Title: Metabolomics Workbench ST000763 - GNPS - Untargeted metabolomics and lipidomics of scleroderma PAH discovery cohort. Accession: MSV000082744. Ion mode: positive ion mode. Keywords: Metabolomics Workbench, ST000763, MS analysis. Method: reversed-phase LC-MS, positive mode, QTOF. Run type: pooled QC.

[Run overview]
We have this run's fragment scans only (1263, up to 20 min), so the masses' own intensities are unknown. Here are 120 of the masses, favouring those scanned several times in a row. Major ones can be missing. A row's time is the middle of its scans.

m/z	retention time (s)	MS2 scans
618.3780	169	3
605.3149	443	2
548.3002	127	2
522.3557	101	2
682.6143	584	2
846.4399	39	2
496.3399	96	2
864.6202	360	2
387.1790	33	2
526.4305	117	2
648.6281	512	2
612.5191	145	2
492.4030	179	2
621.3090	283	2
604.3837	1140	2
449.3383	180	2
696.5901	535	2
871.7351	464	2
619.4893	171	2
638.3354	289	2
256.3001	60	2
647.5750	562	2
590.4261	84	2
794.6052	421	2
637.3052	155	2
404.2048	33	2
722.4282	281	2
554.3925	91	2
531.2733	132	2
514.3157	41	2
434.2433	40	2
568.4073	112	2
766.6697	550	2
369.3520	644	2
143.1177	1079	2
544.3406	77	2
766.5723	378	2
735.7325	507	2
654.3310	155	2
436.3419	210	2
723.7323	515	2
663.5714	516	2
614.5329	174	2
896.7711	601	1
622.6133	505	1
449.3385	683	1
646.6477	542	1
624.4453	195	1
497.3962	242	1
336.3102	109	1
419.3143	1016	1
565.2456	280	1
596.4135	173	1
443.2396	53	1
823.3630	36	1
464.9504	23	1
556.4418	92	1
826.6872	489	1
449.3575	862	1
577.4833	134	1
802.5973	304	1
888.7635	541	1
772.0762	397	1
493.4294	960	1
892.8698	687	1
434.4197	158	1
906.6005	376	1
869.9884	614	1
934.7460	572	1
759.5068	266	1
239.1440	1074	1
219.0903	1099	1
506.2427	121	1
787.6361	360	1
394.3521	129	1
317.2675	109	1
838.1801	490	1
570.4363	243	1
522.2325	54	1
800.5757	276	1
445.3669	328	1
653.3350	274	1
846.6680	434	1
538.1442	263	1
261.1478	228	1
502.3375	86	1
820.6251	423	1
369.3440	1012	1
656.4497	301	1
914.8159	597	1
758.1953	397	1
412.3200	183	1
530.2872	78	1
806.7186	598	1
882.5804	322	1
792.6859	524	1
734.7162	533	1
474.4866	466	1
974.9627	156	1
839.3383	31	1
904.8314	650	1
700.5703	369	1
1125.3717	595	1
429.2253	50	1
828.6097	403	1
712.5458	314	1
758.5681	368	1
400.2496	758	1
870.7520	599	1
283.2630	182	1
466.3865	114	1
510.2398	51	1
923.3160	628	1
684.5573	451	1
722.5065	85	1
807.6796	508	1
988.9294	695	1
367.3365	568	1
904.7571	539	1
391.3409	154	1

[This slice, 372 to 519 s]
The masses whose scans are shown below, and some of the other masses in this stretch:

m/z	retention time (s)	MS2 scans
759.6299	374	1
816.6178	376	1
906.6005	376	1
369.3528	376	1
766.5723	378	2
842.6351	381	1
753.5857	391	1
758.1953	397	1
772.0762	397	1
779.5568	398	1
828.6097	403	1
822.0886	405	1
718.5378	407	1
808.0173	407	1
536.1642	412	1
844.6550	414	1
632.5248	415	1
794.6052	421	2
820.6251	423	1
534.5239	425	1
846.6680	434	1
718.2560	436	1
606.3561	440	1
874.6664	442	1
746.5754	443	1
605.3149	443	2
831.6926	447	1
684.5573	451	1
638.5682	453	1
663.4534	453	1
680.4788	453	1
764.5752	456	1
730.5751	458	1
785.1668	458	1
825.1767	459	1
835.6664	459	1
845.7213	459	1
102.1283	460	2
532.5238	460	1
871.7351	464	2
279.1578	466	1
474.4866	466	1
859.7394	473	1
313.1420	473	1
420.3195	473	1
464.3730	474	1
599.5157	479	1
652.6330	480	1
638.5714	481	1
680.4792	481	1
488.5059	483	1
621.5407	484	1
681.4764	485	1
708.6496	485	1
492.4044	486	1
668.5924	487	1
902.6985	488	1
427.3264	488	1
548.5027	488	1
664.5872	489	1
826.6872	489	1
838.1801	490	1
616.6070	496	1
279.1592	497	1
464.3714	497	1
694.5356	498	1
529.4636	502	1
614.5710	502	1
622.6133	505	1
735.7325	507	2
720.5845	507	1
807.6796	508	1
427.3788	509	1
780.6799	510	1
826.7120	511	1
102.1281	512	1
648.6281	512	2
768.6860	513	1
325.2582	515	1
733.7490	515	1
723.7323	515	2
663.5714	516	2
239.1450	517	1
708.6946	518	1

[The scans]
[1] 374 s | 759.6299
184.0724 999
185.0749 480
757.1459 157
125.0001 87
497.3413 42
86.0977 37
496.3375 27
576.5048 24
Tentatively the lipid SM 38:2;O2 (C43H85N2O6P, [M+H]+). The selected precursor is its M+2 isotope peak.

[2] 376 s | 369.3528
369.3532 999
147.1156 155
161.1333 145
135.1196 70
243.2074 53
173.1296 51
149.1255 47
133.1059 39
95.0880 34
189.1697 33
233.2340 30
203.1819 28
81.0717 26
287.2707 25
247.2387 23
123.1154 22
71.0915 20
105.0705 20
Small ions: 161.1333 C12H17+, 105.0705 C8H9+.

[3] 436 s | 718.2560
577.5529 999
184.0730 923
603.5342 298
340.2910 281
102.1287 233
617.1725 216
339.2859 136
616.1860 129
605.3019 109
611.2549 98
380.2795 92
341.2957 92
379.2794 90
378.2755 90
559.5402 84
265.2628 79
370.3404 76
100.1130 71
Small ions: 102.1287 C6H16N+, 100.1130 C6H14N+.

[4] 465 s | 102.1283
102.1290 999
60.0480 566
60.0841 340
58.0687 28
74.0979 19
Ion formula probably C6H16N+.

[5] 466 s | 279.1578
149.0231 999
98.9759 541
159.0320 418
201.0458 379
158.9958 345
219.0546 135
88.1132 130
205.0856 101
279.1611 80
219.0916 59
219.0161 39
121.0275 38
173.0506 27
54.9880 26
Likely calcium adduct ion: CaC10H27N2O4+.

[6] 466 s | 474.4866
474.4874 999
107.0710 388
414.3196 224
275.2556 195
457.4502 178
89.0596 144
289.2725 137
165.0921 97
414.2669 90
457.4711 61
Small ions: 165.0921 C10H13O2+, 107.0710 C4H11O3+, 89.0596 C4H9O2+.

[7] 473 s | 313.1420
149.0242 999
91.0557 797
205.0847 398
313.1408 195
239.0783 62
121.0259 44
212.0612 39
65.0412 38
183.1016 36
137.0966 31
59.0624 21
Ion formula probably C19H21O4+. A better scan would help confirm this.

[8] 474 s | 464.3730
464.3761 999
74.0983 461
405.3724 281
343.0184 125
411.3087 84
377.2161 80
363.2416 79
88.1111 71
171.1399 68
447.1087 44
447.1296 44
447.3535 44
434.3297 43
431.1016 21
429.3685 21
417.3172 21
Ion formula probably C28H50NO4+.

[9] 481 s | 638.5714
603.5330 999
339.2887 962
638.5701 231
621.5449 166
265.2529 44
[M+NH4]+ of DG 18:1_18:1, C39H72O5 (rule-based lipid annotation).
Peak formulas, by exact mass:
265.2529 C18H33O+
339.2887 C21H39O3+
603.5330 C39H71O4+
621.5449 C39H73O5+
638.5701 C39H76NO5+ (precursor)

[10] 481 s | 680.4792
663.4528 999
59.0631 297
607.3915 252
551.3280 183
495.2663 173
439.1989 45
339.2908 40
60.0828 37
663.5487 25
[M+NH4]+ of C42H63O4P, probably Tris(2,4-di-tert-butylphenyl)phosphate, CC(C)(C)c1ccc(OP(=O)(Oc2ccc(C(C)(C)C)cc2C(C)(C)C)Oc2ccc(C(C)(C)C)cc2C(C)(C)C)c(C(C)(C)C)c1.
Structure candidates for C42H63O4P [M+NH4]+, most likely first:
Tris(2,4-di-tert-butylphenyl)phosphate, CC(C)(C)c1ccc(OP(=O)(Oc2ccc(C(C)(C)C)cc2C(C)(C)C)Oc2ccc(C(C)(C)C)cc2C(C)(C)C)c(C(C)(C)C)c1 (0.71)
tris(3,5-ditert-butylphenyl) phosphate, CC(C)(C)c1cc(OP(=O)(Oc2cc(C(C)(C)C)cc(C(C)(C)C)c2)Oc2cc(C(C)(C)C)cc(C(C)(C)C)c2)cc(C(C)(C)C)c1 (0.04)
none of these (0.25)
Peak formulas, by exact mass:
495.2663 C30H40O4P+
551.3280 C34H48O4P+
607.3915 C38H56O4P+
663.4528 C42H64O4P+

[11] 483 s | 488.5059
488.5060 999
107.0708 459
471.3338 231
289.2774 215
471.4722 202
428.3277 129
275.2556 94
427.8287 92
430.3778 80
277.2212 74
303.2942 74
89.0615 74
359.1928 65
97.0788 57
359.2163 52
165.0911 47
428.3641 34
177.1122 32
Ion formula probably C30H66NO3+.

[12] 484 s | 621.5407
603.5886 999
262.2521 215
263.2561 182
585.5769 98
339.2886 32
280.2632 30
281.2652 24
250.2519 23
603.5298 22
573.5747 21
Comes out with scan 9, and together they fit one molecule, C39H72O5, as [M+NH4]+ there and [M+H]+ here. So this ion is probably C39H73O5+.

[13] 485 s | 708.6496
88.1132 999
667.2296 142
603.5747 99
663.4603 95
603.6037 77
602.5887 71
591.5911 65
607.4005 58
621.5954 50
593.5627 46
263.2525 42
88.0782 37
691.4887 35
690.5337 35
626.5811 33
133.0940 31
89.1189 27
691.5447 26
Small ions: 88.1132 C5H14N+. Tentative formulas, best first: C44H86NO5+ 0.49.

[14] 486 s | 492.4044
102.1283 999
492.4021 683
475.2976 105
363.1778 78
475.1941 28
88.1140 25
Small ions: 102.1283 C6H16N+. Tentative formulas, best first: C30H54NO4+ 0.59. The first would be C30H53NO4 as [M+H]+.

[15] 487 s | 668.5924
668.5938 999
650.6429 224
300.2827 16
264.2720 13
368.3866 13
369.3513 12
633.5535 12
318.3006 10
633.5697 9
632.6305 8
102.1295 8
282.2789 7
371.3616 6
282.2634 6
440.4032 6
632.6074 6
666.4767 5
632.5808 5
Ion formula C42H79NNaO3+; adduct and structure open. This ion alone may not settle the call.

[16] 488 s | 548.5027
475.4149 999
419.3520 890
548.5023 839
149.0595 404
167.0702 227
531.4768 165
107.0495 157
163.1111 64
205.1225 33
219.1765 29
Likely Irganox 1076, CCCCCCCCCCCCCCCCCCOC(=O)CCc1cc(C(C)(C)C)c(O)c(C(C)(C)C)c1 or a close isomer (C35H62O3, [M+NH4]+).
Structure candidates for C35H62O3 [M+NH4]+, most likely first:
Irganox 1076, CCCCCCCCCCCCCCCCCCOC(=O)CCc1cc(C(C)(C)C)c(O)c(C(C)(C)C)c1 (0.39)
octadecyl 3-(2,3-ditert-butyl-4-hydroxyphenyl)propanoate, CCCCCCCCCCCCCCCCCCOC(=O)CCc1ccc(O)c(C(C)(C)C)c1C(C)(C)C (0.03)
none of these (0.58)
Peak formulas, by exact mass:
107.0495 C7H7O+
149.0595 C9H9O2+
163.1111 C11H15O+
167.0702 C9H11O3+
419.3520 C27H47O3+
475.4149 C31H55O3+
531.4768 C35H63O3+
548.5023 C35H66NO3+ (precursor)

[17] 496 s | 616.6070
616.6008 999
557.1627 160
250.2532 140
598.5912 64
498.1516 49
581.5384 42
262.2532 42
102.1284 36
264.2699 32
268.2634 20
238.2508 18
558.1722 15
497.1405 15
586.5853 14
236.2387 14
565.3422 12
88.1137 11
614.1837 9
Ion formula C41H78NO2+; adduct and structure open.
Peak formulas, by exact mass:
102.1284 C6H16N+
236.2387 C16H30N+
250.2532 C17H32N+
262.2532 C18H32N+
264.2699 C18H34N+
268.2634 C17H34NO+
598.5912 C41H76NO+
616.6008 C41H78NO2+ (precursor)

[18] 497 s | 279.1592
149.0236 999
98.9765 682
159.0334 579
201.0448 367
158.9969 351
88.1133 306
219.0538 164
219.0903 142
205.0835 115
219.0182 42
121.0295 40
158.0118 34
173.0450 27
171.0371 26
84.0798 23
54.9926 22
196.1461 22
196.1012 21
Ion formula probably C16H23O4+. May be an in-source fragment. Some main peaks are unassigned, so the spectrum may be mixed.

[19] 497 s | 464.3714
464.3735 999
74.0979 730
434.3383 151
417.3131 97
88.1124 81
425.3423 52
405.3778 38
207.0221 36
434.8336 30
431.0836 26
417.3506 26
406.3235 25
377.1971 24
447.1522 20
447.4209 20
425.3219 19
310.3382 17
Ion formula probably C28H50NO4+. A better scan would help confirm this.

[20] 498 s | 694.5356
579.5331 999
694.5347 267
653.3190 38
Ion formula probably C37H77NO8P+. This ion alone may not settle the call.

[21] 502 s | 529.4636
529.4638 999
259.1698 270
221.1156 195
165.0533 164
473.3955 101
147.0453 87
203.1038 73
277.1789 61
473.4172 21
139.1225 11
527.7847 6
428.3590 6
Ion formula probably C35H61O3+. A better scan would help confirm this.

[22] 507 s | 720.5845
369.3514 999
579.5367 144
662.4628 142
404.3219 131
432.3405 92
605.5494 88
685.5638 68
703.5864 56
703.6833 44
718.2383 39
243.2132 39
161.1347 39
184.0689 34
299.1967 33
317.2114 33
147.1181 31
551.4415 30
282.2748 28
Ion formula probably C45H79NNaO4+. This ion alone may not settle the call.

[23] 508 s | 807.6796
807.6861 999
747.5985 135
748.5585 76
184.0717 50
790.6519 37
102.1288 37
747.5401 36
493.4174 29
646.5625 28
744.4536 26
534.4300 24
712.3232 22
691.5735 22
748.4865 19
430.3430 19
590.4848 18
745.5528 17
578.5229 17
Precursor loses NH3 to 790.6519. Small ions: 102.1288 C6H16N+.

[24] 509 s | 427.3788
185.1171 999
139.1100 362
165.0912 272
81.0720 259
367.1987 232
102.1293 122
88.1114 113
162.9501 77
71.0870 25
Ion formula probably C26H51O4+. The call may need more than this one scan.
Structure candidates for C26H50O4 [M+H]+, most likely first:
Dioctyl sebacate, CCCCCCCCOC(=O)CCCCCCCCC(=O)OCCCCCCCC (0.20)
bis (2ethylhexyl) sebacate, CCCCC(CC)COC(=O)CCCCCCCCC(=O)OCC(CC)CCCC (0.09)
none of these (0.71)
Peak formulas, by exact mass:
165.0912 C10H13O2+
185.1171 C10H17O3+

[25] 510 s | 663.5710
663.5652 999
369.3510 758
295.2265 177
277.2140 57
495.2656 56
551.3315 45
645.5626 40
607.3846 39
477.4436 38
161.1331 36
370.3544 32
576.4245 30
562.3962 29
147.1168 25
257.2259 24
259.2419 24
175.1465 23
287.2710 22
Tentative formulas, best first: C40H75N2O5+ 0.27.

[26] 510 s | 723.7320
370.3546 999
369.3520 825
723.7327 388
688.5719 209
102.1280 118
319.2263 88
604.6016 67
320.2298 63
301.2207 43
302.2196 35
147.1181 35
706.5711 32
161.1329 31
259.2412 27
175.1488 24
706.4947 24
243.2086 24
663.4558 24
Tentative formulas, best first: C46H95N2O3+ 0.57. The first would be C46H94N2O3 as [M+H]+. Assuming C46H95N2O3+: assigned ions: 369.3520 C27H45+, 102.1280 C6H16N+.

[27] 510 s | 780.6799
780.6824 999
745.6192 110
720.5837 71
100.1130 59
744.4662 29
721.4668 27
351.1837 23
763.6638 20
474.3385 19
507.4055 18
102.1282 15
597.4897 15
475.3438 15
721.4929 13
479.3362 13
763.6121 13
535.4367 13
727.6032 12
Small ions: 102.1282 C6H16N+, 100.1130 C6H14N+.

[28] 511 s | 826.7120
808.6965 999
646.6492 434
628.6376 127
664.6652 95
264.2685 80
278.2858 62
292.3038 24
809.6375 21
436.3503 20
Ion formula C49H96NO8+; adduct and structure open.

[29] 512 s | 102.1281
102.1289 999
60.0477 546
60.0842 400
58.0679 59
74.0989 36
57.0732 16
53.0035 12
Ion formula probably C6H16N+.

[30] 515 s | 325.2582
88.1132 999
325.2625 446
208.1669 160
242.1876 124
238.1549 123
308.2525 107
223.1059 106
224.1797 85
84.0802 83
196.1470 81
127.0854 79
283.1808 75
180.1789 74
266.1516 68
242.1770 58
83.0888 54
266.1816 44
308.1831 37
Small ions: 88.1132 C5H14N+, 84.0802 C5H10N+.

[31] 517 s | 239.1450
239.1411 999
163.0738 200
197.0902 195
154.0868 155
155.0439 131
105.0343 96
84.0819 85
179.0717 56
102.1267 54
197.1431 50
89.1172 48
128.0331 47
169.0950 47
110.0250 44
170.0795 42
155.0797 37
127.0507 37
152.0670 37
Not annotated.

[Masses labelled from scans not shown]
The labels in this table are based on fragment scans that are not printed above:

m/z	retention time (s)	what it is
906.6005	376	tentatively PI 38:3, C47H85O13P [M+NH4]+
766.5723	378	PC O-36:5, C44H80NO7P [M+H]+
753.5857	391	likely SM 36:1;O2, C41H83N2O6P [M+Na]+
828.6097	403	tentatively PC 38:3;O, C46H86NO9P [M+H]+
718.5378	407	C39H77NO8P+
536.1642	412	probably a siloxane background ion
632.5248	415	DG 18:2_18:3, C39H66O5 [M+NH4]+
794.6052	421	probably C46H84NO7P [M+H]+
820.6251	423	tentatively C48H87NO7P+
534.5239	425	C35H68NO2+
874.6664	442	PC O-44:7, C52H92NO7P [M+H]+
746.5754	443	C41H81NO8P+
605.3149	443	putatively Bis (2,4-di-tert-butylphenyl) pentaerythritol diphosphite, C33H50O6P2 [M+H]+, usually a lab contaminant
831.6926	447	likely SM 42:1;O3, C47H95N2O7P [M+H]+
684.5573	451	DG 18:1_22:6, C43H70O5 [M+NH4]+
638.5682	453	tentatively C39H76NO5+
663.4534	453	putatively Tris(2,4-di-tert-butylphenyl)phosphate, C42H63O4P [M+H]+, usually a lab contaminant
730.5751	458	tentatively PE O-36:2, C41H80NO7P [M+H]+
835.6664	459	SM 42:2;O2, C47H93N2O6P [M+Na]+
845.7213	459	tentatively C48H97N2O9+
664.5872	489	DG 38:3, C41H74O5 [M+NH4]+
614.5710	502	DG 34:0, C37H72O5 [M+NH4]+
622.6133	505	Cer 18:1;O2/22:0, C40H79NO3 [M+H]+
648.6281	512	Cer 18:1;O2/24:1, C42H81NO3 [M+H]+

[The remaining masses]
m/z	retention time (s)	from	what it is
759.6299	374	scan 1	perhaps an isotope peak of C43H86N2O6P+
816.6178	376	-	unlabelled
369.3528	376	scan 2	unlabelled
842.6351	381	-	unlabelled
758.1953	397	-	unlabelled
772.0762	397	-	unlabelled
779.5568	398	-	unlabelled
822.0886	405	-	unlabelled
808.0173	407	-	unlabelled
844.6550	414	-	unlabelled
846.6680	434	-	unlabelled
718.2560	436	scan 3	unlabelled
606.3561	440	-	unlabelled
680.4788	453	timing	probably [M+NH4]+ of the molecule that gives 663.4534 (putatively Tris(2,4-di-tert-butylphenyl)phosphate), usually a lab contaminant
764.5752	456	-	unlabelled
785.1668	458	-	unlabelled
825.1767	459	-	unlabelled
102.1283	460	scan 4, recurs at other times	tentatively C6H16N+ (perhaps background, or a peak's tail)
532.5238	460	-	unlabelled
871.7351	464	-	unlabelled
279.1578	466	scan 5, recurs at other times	probably a calcium adduct ion (perhaps background, or a peak's tail)
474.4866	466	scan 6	unlabelled
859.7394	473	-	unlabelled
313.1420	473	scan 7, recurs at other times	tentatively C19H21O4+ (perhaps background, or a peak's tail)
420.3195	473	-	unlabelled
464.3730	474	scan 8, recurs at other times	tentatively C28H50NO4+ (perhaps background, or a peak's tail)
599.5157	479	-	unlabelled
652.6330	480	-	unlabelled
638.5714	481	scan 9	DG 18:1_18:1, C39H72O5 [M+NH4]+
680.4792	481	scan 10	likely Tris(2,4-di-tert-butylphenyl)phosphate, C42H63O4P [M+NH4]+, usually a lab contaminant
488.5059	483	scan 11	tentatively C30H66NO3+
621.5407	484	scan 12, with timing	probably [M+H]+ of the molecule that gives 638.5714 (DG 18:1_18:1)
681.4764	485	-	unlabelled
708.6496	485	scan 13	unlabelled
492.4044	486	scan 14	unlabelled
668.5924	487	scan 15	probably C42H79NNaO3+
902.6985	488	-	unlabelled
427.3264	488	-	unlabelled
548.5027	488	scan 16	likely Irganox 1076 or an isomer, C35H62O3 [M+NH4]+, usually a lab contaminant
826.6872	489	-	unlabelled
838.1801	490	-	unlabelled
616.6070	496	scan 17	C41H78NO2+
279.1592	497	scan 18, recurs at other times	tentatively C16H23O4+ (the spectrum may be mixed) (perhaps background, or a peak's tail)
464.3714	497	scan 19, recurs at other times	tentatively C28H50NO4+ (perhaps background, or a peak's tail)
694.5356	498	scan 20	tentatively C37H77NO8P+
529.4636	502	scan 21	tentatively C35H61O3+
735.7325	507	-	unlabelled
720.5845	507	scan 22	tentatively C45H79NNaO4+
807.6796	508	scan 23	unlabelled
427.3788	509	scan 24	tentatively C26H51O4+
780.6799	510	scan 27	unlabelled
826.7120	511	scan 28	probably C49H96NO8+
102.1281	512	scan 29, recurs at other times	tentatively C6H16N+ (perhaps background, or a peak's tail)
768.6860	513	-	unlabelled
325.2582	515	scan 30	unlabelled
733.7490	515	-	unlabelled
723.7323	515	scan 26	unlabelled
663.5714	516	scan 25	unlabelled
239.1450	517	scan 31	unlabelled
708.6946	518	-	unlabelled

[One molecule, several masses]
- At 453 s, 2 masses probably come from one molecule, putatively Tris(2,4-di-tert-butylphenyl)phosphate (C42H63O4P), usually a lab contaminant: 663.4534 [M+H]+ and 680.4788 [M+NH4]+.
- At 481 s, 2 masses probably come from one molecule, DG 18:1_18:1 (C39H72O5): 638.5714 [M+NH4]+ and 621.5407 [M+H]+.